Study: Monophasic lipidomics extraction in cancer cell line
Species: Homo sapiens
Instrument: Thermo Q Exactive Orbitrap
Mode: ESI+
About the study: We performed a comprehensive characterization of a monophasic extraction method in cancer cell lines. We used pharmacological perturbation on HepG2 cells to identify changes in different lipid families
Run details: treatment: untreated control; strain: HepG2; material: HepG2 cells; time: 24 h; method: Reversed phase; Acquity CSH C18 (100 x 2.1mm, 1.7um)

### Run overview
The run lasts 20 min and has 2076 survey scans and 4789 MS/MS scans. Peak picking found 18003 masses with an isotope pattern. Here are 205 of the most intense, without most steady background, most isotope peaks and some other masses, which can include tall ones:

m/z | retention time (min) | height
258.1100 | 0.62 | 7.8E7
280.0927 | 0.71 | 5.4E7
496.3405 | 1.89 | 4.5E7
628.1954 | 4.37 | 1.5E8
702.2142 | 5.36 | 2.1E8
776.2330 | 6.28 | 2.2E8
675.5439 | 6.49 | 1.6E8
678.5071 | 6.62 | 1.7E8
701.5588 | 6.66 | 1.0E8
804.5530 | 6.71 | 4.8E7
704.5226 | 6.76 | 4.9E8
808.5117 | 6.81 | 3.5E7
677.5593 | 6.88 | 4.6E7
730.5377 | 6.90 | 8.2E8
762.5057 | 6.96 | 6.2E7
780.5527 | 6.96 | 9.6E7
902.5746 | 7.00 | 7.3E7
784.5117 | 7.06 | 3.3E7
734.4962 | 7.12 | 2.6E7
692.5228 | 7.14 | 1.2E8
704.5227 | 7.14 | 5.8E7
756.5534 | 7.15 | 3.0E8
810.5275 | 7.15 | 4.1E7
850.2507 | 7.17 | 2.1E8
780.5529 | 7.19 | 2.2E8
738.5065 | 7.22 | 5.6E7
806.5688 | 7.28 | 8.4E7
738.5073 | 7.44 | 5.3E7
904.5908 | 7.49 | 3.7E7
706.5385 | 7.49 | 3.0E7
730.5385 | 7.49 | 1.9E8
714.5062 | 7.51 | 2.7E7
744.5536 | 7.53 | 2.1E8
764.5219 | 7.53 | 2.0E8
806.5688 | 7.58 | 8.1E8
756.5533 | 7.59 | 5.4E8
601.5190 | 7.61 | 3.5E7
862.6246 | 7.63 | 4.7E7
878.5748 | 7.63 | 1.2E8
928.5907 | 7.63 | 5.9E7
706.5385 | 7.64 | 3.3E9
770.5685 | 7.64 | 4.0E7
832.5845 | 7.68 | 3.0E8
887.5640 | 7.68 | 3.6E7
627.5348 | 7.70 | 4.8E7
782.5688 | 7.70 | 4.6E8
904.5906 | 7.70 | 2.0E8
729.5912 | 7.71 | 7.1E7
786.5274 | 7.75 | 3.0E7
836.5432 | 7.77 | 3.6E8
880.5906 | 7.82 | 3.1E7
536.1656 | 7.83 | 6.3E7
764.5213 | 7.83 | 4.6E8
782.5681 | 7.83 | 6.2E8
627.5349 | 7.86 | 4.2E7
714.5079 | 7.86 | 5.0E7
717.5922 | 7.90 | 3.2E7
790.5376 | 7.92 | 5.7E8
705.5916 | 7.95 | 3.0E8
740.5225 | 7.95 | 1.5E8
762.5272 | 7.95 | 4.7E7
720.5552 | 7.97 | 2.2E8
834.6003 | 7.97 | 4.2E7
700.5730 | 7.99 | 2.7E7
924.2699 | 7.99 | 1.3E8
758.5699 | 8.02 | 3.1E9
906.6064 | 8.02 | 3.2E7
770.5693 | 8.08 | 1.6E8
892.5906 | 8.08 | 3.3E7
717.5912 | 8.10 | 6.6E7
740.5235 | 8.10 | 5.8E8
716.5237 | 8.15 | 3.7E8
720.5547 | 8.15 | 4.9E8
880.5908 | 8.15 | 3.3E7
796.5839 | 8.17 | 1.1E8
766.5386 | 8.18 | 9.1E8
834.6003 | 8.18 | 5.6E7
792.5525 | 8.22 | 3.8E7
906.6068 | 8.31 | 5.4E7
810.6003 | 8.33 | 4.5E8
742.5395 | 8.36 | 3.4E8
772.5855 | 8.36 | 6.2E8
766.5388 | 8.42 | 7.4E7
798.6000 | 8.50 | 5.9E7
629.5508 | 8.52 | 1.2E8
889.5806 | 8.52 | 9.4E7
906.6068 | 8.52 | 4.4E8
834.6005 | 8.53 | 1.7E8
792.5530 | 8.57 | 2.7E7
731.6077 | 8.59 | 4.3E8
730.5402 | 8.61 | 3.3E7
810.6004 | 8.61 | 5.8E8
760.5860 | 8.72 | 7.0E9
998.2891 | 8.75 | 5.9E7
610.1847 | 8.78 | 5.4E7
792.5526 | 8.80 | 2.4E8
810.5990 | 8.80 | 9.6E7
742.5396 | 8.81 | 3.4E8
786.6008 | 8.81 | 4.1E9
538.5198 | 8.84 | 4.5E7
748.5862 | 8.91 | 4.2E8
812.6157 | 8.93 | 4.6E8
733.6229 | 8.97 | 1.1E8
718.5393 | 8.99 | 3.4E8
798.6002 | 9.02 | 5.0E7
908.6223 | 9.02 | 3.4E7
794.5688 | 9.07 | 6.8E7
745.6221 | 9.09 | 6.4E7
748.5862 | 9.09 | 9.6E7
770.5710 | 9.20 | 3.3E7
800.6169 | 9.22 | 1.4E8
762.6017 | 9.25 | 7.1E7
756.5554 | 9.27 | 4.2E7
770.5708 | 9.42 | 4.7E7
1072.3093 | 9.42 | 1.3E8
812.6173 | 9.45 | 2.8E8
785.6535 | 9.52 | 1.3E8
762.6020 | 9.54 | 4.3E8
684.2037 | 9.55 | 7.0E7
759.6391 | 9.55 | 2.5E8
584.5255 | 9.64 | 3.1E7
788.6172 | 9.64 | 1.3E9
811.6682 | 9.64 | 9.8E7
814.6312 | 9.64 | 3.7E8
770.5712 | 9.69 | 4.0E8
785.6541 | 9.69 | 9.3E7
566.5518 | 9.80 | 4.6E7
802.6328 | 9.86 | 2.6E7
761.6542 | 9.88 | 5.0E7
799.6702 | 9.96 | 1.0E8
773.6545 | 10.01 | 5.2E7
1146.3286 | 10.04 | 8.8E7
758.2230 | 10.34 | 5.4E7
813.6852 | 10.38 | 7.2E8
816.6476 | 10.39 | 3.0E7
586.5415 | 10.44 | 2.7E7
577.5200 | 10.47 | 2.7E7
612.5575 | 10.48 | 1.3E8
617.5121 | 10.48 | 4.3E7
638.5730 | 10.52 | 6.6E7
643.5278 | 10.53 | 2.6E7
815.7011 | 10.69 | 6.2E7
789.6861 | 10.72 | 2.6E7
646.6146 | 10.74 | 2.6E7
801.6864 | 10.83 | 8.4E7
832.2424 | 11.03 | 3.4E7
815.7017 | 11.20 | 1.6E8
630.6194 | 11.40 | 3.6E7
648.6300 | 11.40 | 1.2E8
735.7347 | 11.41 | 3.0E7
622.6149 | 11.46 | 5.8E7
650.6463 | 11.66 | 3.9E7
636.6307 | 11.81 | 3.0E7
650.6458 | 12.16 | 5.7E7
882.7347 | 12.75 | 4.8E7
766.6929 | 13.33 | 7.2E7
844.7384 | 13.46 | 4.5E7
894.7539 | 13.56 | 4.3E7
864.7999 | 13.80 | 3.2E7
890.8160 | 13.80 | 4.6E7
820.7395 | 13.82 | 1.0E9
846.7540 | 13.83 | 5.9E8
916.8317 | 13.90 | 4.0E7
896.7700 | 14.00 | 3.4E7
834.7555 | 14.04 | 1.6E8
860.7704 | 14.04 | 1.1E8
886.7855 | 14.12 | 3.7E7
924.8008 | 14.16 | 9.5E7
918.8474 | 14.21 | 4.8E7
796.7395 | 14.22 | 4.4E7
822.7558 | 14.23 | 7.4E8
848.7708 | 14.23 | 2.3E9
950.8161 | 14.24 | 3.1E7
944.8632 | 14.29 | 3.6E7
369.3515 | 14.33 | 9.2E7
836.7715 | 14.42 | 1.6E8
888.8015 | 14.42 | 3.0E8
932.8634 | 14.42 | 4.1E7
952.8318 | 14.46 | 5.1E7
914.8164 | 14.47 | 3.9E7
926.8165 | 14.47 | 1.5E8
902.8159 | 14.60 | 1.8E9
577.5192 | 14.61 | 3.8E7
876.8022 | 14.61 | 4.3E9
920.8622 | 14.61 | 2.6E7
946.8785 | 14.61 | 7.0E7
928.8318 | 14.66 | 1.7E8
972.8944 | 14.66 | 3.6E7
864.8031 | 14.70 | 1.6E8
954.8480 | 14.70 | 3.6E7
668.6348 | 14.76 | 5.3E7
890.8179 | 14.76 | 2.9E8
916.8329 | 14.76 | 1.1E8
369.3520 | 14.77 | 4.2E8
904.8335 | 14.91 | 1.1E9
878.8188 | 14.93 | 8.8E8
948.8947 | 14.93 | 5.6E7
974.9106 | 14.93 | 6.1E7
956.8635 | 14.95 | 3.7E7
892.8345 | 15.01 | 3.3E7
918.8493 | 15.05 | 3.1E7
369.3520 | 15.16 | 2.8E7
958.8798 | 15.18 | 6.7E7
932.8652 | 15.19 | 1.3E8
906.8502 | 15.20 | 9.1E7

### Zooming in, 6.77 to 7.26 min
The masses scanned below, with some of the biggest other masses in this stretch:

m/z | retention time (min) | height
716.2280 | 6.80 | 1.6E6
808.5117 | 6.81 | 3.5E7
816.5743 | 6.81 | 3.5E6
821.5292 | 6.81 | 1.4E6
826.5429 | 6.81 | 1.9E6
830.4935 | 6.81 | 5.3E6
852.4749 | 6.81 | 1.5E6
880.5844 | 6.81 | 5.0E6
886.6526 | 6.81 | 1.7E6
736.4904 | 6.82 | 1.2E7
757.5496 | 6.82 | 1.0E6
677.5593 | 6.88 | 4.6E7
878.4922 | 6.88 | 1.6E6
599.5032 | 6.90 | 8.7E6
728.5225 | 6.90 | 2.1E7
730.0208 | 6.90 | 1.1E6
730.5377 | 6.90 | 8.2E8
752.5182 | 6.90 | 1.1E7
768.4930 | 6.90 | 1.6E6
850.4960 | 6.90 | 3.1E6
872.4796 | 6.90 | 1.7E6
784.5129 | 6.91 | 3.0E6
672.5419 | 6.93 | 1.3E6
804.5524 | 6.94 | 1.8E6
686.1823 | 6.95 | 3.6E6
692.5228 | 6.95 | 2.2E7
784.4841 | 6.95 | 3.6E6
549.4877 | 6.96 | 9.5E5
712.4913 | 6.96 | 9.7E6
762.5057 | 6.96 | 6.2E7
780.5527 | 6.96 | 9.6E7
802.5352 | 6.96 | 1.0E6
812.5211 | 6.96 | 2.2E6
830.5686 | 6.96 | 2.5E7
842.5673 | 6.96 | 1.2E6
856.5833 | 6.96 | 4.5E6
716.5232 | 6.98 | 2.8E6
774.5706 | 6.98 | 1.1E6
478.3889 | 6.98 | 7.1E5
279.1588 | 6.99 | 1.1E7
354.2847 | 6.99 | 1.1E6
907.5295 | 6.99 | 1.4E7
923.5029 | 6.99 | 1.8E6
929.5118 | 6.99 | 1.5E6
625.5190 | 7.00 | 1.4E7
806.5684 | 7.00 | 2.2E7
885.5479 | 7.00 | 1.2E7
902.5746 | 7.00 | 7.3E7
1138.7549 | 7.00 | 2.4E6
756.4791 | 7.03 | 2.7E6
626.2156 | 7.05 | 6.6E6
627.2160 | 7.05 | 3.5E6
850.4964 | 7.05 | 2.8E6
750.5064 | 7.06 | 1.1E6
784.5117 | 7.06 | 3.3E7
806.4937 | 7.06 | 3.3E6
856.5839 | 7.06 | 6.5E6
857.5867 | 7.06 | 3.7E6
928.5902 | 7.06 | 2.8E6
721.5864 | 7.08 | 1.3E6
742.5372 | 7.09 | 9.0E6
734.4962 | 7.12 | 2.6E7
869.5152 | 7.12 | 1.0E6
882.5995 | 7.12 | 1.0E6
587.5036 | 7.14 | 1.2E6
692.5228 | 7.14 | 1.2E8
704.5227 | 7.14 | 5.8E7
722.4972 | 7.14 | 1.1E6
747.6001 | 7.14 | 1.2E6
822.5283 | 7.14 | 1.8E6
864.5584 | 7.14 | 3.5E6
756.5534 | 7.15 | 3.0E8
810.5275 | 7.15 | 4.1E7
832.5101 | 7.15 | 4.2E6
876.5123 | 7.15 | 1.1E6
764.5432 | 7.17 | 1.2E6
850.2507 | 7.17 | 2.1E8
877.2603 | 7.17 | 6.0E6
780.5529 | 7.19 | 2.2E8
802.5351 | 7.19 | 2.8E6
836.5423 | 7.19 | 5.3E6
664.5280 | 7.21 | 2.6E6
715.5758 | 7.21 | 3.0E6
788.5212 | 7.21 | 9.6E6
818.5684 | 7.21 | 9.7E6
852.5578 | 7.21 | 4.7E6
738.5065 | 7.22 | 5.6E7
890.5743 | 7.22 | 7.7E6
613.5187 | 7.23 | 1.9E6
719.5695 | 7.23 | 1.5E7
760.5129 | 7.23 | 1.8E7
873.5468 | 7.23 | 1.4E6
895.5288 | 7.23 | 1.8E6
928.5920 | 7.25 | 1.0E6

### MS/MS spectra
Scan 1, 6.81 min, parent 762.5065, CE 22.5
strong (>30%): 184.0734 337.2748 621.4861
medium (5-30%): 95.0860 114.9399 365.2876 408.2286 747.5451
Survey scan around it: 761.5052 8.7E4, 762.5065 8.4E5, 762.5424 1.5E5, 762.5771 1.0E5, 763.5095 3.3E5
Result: Ion formula C43H73NO8P+; adduct and structure open. Confidence 0.99. Class: Glycerophospholipids.
Peak assignments: 95.0860 = C7H11+ | 184.0734 = C5H15NO4P+ | 337.2748 = C21H37O3+ | 408.2286 = C22H35NO4P+

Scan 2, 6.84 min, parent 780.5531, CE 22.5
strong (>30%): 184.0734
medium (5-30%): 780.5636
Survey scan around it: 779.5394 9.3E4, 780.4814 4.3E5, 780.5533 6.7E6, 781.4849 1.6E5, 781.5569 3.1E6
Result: Likely formula C44H78NO8P ([M+H]+, ion C44H79NO8P+). Confidence 0.86. Class: Glycerophospholipids.
Peak assignments: 184.0734 = C5H15NO4P+

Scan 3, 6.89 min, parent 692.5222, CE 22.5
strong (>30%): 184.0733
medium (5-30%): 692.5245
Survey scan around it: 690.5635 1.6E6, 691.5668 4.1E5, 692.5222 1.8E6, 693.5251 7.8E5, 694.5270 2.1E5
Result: Likely formula C37H74NO8P ([M+H]+, ion C37H75NO8P+). Confidence 0.99. Class: Glycerophospholipids.
Peak assignments: 184.0733 = C5H15NO4P+ | 692.5245 = C37H75NO8P+ precursor

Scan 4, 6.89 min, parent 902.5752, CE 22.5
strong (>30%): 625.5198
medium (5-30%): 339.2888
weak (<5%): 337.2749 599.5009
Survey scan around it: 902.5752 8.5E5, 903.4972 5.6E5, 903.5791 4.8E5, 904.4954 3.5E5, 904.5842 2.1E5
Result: PI 38:5, C47H81O13P, [M+NH4]+; phosphatidylinositol by its class-specific fragments. Only the total of carbons and double bonds is known.
Peak assignments: 337.2749 = C21H37O3+ | 339.2888 = C21H39O3+ | 599.5009 = C39H67O4+

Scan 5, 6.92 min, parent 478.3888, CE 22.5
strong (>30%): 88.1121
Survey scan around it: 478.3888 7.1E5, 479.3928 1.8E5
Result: Ion formula C29H52NO4+; adduct and structure open. Confidence 0.97.
Peak assignments: 88.1121 = C5H14N+

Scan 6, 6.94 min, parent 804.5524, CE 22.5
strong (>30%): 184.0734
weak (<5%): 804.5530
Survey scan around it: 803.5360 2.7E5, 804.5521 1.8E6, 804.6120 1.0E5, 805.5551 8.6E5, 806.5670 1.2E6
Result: Level 3: PC 38:7 | C46H78NO8P | [M+H]+.
Peak assignments: 184.0734 = C5H15NO4P+ | 804.5530 = C46H79NO8P+ precursor

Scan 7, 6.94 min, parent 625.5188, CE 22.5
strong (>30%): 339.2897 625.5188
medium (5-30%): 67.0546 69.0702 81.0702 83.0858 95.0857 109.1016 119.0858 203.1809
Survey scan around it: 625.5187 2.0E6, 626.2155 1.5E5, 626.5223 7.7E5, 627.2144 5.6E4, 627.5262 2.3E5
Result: Elutes with scan 4, which has this ion among its fragments, so it may be a piece broken off in the ion source. Going by this scan only: Likely formula C41H70O5 ([M+H-H2O]+, ion C41H69O4+). Confidence 0.74.
Peak assignments: 67.0546 = C5H7+ | 69.0702 = C5H9+ | 81.0702 = C6H9+ | 83.0858 = C6H11+ | 95.0857 = C7H11+ | 109.1016 = C8H13+ | 119.0858 = C9H11+ | 339.2897 = C21H39O3+ | 625.5188 = C41H69O4+ precursor

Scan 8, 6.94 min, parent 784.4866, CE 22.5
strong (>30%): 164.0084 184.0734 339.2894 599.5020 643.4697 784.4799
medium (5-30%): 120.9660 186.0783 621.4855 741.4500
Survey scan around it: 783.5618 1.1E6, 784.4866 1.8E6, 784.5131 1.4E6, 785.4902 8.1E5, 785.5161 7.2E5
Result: Ion formula C43H72NNaO8P+; adduct and structure open. Confidence 0.97. Class: Glycerophospholipids. This ion alone may not settle the call.
Peak assignments: 164.0084 = C2H8NNaO4P+ | 339.2894 = C21H39O3+ | 643.4697 = C41H64NaO4+ | 741.4500 = C41H67NaO8P+ (loss of C2H5N) | 784.4799 = C43H72NNaO8P+ precursor

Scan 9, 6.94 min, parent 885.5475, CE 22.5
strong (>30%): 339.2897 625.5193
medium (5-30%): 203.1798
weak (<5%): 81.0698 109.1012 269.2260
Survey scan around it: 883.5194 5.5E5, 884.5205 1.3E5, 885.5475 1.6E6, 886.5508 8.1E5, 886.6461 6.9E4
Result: Appears at about the same time as scan 4, and the two masses fit one molecule, C47H81O13P, as [M+NH4]+ there and [M+H]+ here. So this ion is probably C47H82O13P+.
Peak assignments: 81.0698 = C6H9+ | 109.1012 = C8H13+ | 203.1798 = C15H23+ | 269.2260 = C20H29+ | 339.2897 = C21H39O3+

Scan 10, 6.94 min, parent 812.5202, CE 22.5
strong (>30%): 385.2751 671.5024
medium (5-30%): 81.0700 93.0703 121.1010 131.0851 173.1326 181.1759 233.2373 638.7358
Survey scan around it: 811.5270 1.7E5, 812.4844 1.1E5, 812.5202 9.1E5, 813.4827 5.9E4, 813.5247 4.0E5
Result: PE 42:10, C47H74NO8P, [M+H]+; phosphatidylethanolamine by its class-specific fragments. Sum composition; the individual chains are not resolved.
Peak assignments: 81.0700 = C6H9+ | 93.0703 = C7H9+ | 121.1010 = C9H13+ | 131.0851 = C10H11+ | 173.1326 = C13H17+ | 385.2751 = C25H37O3+ | 671.5024 = C45H67O4+

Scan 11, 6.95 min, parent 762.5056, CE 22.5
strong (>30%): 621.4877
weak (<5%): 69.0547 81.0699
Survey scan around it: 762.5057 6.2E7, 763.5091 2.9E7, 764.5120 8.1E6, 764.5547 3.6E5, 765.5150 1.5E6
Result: Lipid: PE 38:7 (C43H72NO8P, [M+H]+). Sum composition; the individual chains are not resolved.
Peak assignments: 81.0699 = C6H9+ | 621.4877 = C41H65O4+

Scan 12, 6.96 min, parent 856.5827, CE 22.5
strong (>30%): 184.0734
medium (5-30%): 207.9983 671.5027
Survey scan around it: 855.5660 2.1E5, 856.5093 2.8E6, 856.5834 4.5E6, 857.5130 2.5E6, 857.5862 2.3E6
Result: Fragments are those of a phosphatidylcholine. Mass fits PC 42:9, C50H82NO8P, as [M+H]+.
Peak assignments: 184.0734 = C5H15NO4P+

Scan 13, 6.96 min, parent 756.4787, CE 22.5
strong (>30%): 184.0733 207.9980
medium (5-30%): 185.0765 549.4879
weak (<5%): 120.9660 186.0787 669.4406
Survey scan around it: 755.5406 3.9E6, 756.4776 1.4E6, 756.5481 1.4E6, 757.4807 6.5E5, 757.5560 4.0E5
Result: Ion formula C38H72NNaO10P+; adduct and structure open. Confidence 0.97. Class: Glycerophospholipids.
Peak assignments: 207.9980 = C3H8NNaO6P+

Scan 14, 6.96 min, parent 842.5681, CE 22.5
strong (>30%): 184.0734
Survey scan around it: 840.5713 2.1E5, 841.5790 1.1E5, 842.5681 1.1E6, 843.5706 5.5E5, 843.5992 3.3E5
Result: Formula only (level 4): ion C49H81NO8P+; adduct uncertain.
Peak assignments: 184.0734 = C5H15NO4P+

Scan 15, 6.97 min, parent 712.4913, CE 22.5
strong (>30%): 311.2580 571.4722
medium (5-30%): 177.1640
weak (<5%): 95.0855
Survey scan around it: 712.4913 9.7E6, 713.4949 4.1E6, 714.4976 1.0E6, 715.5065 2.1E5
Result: [M+H]+ of PE 34:4, C39H70NO8P (rule-based lipid annotation).
Peak assignments: 95.0855 = C7H11+ | 177.1640 = C13H21+ | 311.2580 = C19H35O3+ | 571.4722 = C37H63O4+

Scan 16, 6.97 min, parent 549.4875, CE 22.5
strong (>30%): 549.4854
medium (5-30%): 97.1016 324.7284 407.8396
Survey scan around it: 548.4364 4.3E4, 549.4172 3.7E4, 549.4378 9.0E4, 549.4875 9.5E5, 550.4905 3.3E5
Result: Best ion formula, uncertain: C35H65O4+. This scan alone may not settle the call.

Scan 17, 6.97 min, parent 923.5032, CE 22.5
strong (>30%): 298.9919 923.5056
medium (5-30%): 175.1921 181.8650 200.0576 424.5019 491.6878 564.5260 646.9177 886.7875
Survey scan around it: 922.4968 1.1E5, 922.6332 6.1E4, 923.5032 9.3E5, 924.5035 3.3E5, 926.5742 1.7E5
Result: Comes out with scan 4, and the two masses fit one molecule, C47H81O13P, as [M+NH4]+ there and [M+K]+ here. Likely the lipid PI 38:5 (C47H81O13P, [M+K]+). This ion alone may not settle the call. Confidence 0.78.
Peak assignments: 298.9919 = C6H13KO9P+ | 564.5260 = C40H68O+• | 923.5056 = C47H81KO13P+ precursor

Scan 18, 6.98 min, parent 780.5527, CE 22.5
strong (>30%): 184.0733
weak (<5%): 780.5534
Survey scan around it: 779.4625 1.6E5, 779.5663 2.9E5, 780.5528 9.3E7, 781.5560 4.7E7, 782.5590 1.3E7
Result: Likely the lipid PC 36:5 (C44H78NO8P, [M+H]+). Confidence 0.84.
Peak assignments: 184.0733 = C5H15NO4P+ | 780.5534 = C44H79NO8P+ precursor

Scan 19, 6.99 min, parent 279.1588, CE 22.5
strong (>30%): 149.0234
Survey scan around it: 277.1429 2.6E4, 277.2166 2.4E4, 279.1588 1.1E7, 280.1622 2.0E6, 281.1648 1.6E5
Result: Likely formula C16H22O4 ([M+H]+, ion C16H23O4+). Confidence 0.77. Class: Benzene and substituted derivatives.
Peak assignments: 149.0234 = C8H5O3+
Ranked candidates for C16H22O4 [M+H]+: Dibutyl phthalate, CCCCOC(=O)c1ccccc1C(=O)OCCCC (0.44) | Diisobutyl phthalate, CC(C)COC(=O)c1ccccc1C(=O)OCC(C)C (0.08) | Butyl isobutyl phthalate, CCCCOC(=O)c1ccccc1C(=O)OCC(C)C (0.06) | Octyl hydrogen phthalate, CCCCCCCCOC(=O)c1ccccc1C(=O)O (0.05) | not listed (0.37)

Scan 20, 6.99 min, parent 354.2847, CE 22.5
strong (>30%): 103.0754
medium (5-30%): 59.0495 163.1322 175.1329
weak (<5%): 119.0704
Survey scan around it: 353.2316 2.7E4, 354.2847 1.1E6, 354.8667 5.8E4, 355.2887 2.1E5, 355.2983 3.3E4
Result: Likely formula C17H36O6 ([M+NH4]+, ion C17H40NO6+). Confidence 0.94. Class: Organooxygen compounds.
Peak assignments: 59.0495 = C3H7O+ | 103.0754 = C5H11O2+ | 119.0704 = C5H11O3+ | 163.1322 = C8H19O3+ | 175.1329 = C9H19O3+
Ranked candidates for C17H36O6 [M+NH4]+: CCCCOCCOCCOCOCCOCCOCCCC (0.28) | not listed (0.72)

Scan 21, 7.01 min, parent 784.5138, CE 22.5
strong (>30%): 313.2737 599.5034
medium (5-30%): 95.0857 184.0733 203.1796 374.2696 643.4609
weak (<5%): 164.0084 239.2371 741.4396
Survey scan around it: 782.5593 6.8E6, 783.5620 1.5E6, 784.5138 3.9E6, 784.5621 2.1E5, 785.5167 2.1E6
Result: [M+H]+ of PS 36:4, C42H74NO10P (rule-based lipid annotation).
Peak assignments: 95.0857 = C7H11+ | 203.1796 = C15H23+ | 239.2371 = C16H31O+ | 313.2737 = C19H37O3+ | 374.2696 = C23H36NO3+ | 599.5034 = C39H67O4+ | 643.4609 = C39H63O7+

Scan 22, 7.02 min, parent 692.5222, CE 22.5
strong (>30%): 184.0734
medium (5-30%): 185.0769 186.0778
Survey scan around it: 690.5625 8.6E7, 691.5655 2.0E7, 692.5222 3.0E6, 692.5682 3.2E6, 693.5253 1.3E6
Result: Likely formula C37H74NO8P ([M+H]+, ion C37H75NO8P+). Confidence 1.00. Class: Glycerophospholipids.
Peak assignments: 184.0734 = C5H15NO4P+

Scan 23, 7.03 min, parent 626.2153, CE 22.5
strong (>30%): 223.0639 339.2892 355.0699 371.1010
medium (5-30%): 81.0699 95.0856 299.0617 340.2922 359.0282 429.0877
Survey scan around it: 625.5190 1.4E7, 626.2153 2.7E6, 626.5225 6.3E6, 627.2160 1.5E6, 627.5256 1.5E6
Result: Fragments with one fitting formula: 95.0856 C7H11+, 81.0699 C6H9+. The spectrum may be mixed.

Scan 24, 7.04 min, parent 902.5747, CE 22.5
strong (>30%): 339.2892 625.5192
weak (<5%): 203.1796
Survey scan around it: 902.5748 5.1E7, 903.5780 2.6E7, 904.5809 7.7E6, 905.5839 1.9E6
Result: phosphatidylinositol; PI 38:5; C47H81O13P; [M+NH4]+. Sum composition; the individual chains are not resolved.
Peak assignments: 203.1796 = C15H23+ | 339.2892 = C21H39O3+

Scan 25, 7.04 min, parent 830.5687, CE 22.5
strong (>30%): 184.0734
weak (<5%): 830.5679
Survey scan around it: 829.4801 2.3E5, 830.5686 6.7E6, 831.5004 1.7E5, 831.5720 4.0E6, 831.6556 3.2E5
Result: Best ion formula, uncertain: C48H81NO8P+. Confidence 0.87. Class: Glycerophospholipids.
Peak assignments: 184.0734 = C5H15NO4P+ | 830.5679 = C48H81NO8P+ precursor

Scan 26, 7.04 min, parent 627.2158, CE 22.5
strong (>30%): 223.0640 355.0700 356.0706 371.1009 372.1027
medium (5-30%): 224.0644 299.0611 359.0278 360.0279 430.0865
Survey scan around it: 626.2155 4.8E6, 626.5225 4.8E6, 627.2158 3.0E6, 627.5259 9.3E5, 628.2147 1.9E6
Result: No confident match or formula. The spectrum may be mixed.

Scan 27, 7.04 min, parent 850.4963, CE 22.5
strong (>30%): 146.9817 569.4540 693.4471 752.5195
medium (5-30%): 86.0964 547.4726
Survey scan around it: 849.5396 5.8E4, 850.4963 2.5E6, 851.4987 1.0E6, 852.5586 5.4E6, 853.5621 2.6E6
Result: Losses from the precursor: H3PO4 to 752.5195. Fragments with one fitting formula: 86.0964 C5H12N+.

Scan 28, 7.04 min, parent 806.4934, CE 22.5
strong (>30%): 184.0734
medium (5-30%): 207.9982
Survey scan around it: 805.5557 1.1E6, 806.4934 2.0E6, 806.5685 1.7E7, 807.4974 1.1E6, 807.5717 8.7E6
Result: Appears at about the same time as scan 21, and the two masses fit one molecule, C42H74NO10P, as [M+H]+ there and [M+Na]+ here. The ion is then C42H74NNaO10P+.
Peak assignments: 207.9982 = C3H8NNaO6P+

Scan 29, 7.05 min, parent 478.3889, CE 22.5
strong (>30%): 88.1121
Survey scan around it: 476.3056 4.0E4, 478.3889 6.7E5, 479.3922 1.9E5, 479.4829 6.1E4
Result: Ion formula C29H52NO4+; adduct and structure open. Confidence 0.97.
Peak assignments: 88.1121 = C5H14N+

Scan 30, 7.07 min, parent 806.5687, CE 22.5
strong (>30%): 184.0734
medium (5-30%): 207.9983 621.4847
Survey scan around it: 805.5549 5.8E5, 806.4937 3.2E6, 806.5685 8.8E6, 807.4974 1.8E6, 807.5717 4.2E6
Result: PC 38:6, C46H80NO8P, [M+H]+; phosphatidylcholine by its class-specific fragments.
Peak assignments: 184.0734 = C5H15NO4P+

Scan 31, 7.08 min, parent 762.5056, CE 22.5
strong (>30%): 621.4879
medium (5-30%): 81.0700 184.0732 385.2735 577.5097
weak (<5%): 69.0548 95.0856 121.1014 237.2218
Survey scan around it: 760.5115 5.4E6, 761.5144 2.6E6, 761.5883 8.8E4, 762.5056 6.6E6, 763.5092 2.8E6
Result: Ion formula C43H73NO8P+; adduct and structure open. Confidence 1.00. Class: Glycerophospholipids.
Peak assignments: 81.0700 = C6H9+ | 95.0856 = C7H11+ | 121.1014 = C9H13+ | 184.0732 = C5H15NO4P+ | 237.2218 = C16H29O+ | 621.4879 = C41H65O4+

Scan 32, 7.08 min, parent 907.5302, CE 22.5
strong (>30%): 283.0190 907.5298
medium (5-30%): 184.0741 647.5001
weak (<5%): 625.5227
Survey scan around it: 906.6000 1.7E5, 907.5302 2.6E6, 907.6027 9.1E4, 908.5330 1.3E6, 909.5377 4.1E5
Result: Comes out with scan 4, and together they fit one molecule, C47H81O13P, as [M+NH4]+ there and [M+Na]+ here. That would make the ion C47H81NaO13P+.
Peak assignments: 283.0190 = C6H13NaO9P+ | 625.5227 = C41H69O4+ | 907.5298 = C47H81NaO13P+ precursor

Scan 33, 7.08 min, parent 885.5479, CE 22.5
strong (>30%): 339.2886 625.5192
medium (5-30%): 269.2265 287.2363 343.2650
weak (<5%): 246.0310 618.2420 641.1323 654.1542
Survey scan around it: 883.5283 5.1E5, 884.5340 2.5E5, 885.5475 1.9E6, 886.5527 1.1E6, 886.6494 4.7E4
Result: Appears at about the same time as scan 4, and together they fit one molecule, C47H81O13P, as [M+NH4]+ there and [M+H]+ here. That would make the ion C47H82O13P+.
Peak assignments: 269.2265 = C20H29+ | 287.2363 = C20H31O+ | 339.2886 = C21H39O3+ | 343.2650 = C23H35O2+

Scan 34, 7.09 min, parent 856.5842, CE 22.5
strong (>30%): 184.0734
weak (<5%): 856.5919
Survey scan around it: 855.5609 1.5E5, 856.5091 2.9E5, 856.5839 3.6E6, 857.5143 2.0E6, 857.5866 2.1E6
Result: [M+H]+ of PC 42:9, C50H82NO8P. Confidence 0.94.
Peak assignments: 184.0734 = C5H15NO4P+ | 856.5919 = C50H83NO8P+ precursor

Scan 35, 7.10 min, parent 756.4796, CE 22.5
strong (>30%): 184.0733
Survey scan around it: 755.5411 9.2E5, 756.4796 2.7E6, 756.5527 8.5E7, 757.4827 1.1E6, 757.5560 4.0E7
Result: Ion formula C38H72NNaO10P+; adduct and structure open. Confidence 0.98. Class: Glycerophospholipids. This ion alone may not settle the call.

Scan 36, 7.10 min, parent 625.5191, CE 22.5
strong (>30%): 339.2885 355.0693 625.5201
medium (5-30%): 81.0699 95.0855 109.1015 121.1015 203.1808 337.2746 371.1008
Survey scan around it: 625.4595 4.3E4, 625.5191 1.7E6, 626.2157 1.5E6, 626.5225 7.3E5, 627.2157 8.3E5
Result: This mass peaks at the same time as that of scan 4, which has this ion among its fragments, so it may be a piece broken off in the ion source. Going by this scan only: Best ion formula, uncertain: C41H69O4+.
Peak assignments: 81.0699 = C6H9+ | 95.0855 = C7H11+ | 109.1015 = C8H13+ | 121.1015 = C9H13+ | 337.2746 = C21H37O3+ | 339.2885 = C21H39O3+ | 625.5201 = C41H69O4+ precursor

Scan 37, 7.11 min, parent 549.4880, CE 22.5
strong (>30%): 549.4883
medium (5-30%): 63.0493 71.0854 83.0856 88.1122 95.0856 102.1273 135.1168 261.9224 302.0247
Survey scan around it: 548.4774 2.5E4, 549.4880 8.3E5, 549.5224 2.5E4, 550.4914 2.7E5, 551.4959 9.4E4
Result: Likely formula C35H66O5 ([M+H-H2O]+, ion C35H65O4+).

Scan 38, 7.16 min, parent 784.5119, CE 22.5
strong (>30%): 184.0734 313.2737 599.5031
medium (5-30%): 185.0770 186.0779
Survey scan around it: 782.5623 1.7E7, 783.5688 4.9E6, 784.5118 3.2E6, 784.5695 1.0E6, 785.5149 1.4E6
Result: Fragments are those of a phosphatidylserine. Mass fits PS 36:4, C42H74NO10P, as [M+H]+.
Peak assignments: 313.2737 = C19H37O3+ | 599.5031 = C39H67O4+

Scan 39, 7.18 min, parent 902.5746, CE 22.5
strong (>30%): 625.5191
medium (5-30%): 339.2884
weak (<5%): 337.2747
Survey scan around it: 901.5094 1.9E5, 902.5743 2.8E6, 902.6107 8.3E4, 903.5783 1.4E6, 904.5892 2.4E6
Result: [M+NH4]+ of PI 38:5, C47H81O13P (rule-based lipid annotation).
Peak assignments: 337.2747 = C21H37O3+ | 339.2884 = C21H39O3+

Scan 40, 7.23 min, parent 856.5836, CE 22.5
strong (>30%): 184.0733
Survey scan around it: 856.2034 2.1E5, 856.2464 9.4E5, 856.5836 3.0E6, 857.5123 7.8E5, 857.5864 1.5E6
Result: Likely formula C50H82NO8P ([M+H]+, ion C50H83NO8P+). Confidence 0.99. Class: Glycerophospholipids.
Peak assignments: 184.0733 = C5H15NO4P+

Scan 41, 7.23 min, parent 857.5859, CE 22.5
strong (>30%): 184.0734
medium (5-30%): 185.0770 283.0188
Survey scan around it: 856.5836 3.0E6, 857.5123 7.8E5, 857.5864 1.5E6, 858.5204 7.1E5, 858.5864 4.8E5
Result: Likely the lipid PC 42:9 (C50H82NO8P, [M+H]+). The selected precursor is its M+1 isotope peak. Confidence 0.77.

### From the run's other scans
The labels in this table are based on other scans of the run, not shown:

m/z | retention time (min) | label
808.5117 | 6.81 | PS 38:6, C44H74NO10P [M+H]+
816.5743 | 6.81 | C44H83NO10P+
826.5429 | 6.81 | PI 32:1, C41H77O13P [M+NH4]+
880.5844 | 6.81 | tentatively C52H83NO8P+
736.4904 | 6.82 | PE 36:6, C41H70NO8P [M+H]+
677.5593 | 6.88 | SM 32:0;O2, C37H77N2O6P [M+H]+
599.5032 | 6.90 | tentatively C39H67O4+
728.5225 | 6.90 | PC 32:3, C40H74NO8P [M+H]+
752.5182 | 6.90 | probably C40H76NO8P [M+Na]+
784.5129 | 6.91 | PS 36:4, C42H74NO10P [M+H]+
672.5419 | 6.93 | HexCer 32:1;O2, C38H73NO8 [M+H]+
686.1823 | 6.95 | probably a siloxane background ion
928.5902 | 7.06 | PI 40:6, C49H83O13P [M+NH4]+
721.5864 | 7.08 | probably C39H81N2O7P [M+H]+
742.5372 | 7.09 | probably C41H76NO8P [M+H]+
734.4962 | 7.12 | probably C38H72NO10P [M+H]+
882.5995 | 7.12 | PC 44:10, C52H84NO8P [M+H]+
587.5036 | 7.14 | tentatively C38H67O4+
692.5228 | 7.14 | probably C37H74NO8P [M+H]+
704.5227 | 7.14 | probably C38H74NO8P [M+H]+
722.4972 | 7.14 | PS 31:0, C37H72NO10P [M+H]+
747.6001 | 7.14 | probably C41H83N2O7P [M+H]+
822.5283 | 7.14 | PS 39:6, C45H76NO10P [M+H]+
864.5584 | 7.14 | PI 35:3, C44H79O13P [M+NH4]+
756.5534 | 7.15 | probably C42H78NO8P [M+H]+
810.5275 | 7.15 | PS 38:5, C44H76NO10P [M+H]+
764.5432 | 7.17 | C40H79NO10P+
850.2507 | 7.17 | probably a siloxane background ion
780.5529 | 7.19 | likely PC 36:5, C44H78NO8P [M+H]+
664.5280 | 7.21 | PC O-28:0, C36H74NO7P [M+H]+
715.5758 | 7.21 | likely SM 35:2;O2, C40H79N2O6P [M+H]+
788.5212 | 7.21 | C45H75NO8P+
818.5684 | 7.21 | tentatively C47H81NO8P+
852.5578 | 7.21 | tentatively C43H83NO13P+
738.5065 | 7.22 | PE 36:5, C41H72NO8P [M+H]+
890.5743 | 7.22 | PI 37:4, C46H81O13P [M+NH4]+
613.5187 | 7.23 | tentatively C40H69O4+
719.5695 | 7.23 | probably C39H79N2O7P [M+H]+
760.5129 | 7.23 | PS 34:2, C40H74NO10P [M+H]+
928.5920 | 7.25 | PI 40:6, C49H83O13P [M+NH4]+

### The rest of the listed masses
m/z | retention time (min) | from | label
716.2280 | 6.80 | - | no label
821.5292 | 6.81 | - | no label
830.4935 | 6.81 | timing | probably [M+Na]+ of the molecule that gives 808.5117 (PS 38:6)
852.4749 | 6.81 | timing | probably [M+2Na-H]+ of the molecule that gives 808.5117 (PS 38:6)
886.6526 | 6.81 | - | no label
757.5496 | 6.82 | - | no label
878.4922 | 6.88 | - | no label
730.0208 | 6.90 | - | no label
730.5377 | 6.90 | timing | probably [M+H]+ of the molecule that gives 752.5182 (C40H76NO8P)
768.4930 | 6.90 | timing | probably [M+K]+ of the molecule that gives 752.5182 (C40H76NO8P)
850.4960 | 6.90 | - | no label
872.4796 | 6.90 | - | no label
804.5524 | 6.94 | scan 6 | PC 38:7, C46H78NO8P [M+H]+
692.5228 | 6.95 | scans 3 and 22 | probably C37H74NO8P [M+H]+
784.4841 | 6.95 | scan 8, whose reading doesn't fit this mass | no label
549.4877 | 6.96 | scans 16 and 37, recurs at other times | probably C35H66O5 [M+H-H2O]+ (perhaps background, or a peak's tail)
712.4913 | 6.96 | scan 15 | PE 34:4, C39H70NO8P [M+H]+
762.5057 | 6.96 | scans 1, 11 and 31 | PE 38:7, C43H72NO8P [M+H]+
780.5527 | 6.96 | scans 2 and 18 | likely PC 36:5, C44H78NO8P [M+H]+
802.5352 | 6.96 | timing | probably [M+Na]+ of the molecule that gives 780.5527 (likely PC 36:5)
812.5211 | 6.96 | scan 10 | PE 42:10, C47H74NO8P [M+H]+
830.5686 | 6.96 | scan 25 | tentatively C48H81NO8P+
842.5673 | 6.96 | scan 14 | C49H81NO8P+
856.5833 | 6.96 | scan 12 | PC 42:9, C50H82NO8P [M+H]+
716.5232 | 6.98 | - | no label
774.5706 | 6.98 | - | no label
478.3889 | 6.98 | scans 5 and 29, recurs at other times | C29H52NO4+ (perhaps background, or a peak's tail)
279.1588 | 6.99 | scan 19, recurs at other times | probably C16H22O4 [M+H]+ (perhaps background, or a peak's tail)
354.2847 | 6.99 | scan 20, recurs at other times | probably C17H36O6 [M+NH4]+ (perhaps background, or a peak's tail)
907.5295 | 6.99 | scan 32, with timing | probably [M+Na]+ of the molecule that gives 902.5746 (PI 38:5)
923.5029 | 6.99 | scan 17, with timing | probably [M+K]+ of the molecule that gives 902.5746 (PI 38:5)
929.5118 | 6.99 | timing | probably [M+2Na-H]+ of the molecule that gives 902.5746 (PI 38:5)
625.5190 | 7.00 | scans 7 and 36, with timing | C41H69O4+, probably an in-source fragment of the molecule that gives 902.5746 (PI 38:5)
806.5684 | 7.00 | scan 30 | PC 38:6, C46H80NO8P [M+H]+
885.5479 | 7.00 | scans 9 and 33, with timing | probably [M+H]+ of the molecule that gives 902.5746 (PI 38:5)
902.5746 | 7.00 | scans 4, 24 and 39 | PI 38:5, C47H81O13P [M+NH4]+
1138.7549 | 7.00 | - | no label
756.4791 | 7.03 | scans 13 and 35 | C38H72NNaO10P+
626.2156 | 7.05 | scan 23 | no label
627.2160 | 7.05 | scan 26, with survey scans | probably an isotope peak of 626.2156
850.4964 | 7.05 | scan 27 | no label
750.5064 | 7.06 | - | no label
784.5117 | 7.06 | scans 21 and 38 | PS 36:4, C42H74NO10P [M+H]+
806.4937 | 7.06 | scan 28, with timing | probably [M+Na]+ of the molecule that gives 784.5117 (PS 36:4)
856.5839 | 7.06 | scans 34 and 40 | PC 42:9, C50H82NO8P [M+H]+
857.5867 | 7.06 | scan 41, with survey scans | probably an isotope peak of 856.5839
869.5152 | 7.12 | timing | probably [M+Na]+ of the molecule that gives 864.5584 (PI 35:3)
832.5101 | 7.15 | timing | probably [M+Na]+ of the molecule that gives 810.5275 (PS 38:5)
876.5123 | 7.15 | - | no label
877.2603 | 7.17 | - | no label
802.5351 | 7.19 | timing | probably [M+Na]+ of the molecule that gives 780.5529 (likely PC 36:5)
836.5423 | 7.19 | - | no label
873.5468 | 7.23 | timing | probably [M+H]+ of the molecule that gives 890.5743 (PI 37:4)
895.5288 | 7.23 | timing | probably [M+Na]+ of the molecule that gives 890.5743 (PI 37:4)

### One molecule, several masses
- At 6.81 min, 3 masses probably come from one molecule, PS 38:6 (C44H74NO10P): 808.5117 [M+H]+, 830.4935 [M+Na]+ and 852.4749 [M+2Na-H]+.
- At 6.90 min, 3 masses probably come from one molecule, C40H76NO8P: 752.5182 [M+Na]+, 730.5377 [M+H]+ and 768.4930 [M+K]+.
- At 6.96 min, 2 masses probably come from one molecule, likely PC 36:5 (C44H78NO8P): 780.5527 [M+H]+ and 802.5352 [M+Na]+.
- At 7.00 min, 6 masses probably come from one molecule, PI 38:5 (C47H81O13P): 902.5746 [M+NH4]+, 885.5479 [M+H]+, 907.5295 [M+Na]+, 923.5029 [M+K]+, 929.5118 [M+2Na-H]+ and 625.5190 fragment.
- At 7.06 min, 2 masses probably come from one molecule, PS 36:4 (C42H74NO10P): 784.5117 [M+H]+ and 806.4937 [M+Na]+.
- At 7.14 min, 2 masses probably come from one molecule, PI 35:3 (C44H79O13P): 864.5584 [M+NH4]+ and 869.5152 [M+Na]+.
- At 7.15 min, 2 masses probably come from one molecule, PS 38:5 (C44H76NO10P): 810.5275 [M+H]+ and 832.5101 [M+Na]+.
- At 7.19 min, 2 masses probably come from one molecule, likely PC 36:5 (C44H78NO8P): 780.5529 [M+H]+ and 802.5351 [M+Na]+.
- At 7.22 min, 3 masses probably come from one molecule, PI 37:4 (C46H81O13P): 890.5743 [M+NH4]+, 873.5468 [M+H]+ and 895.5288 [M+Na]+.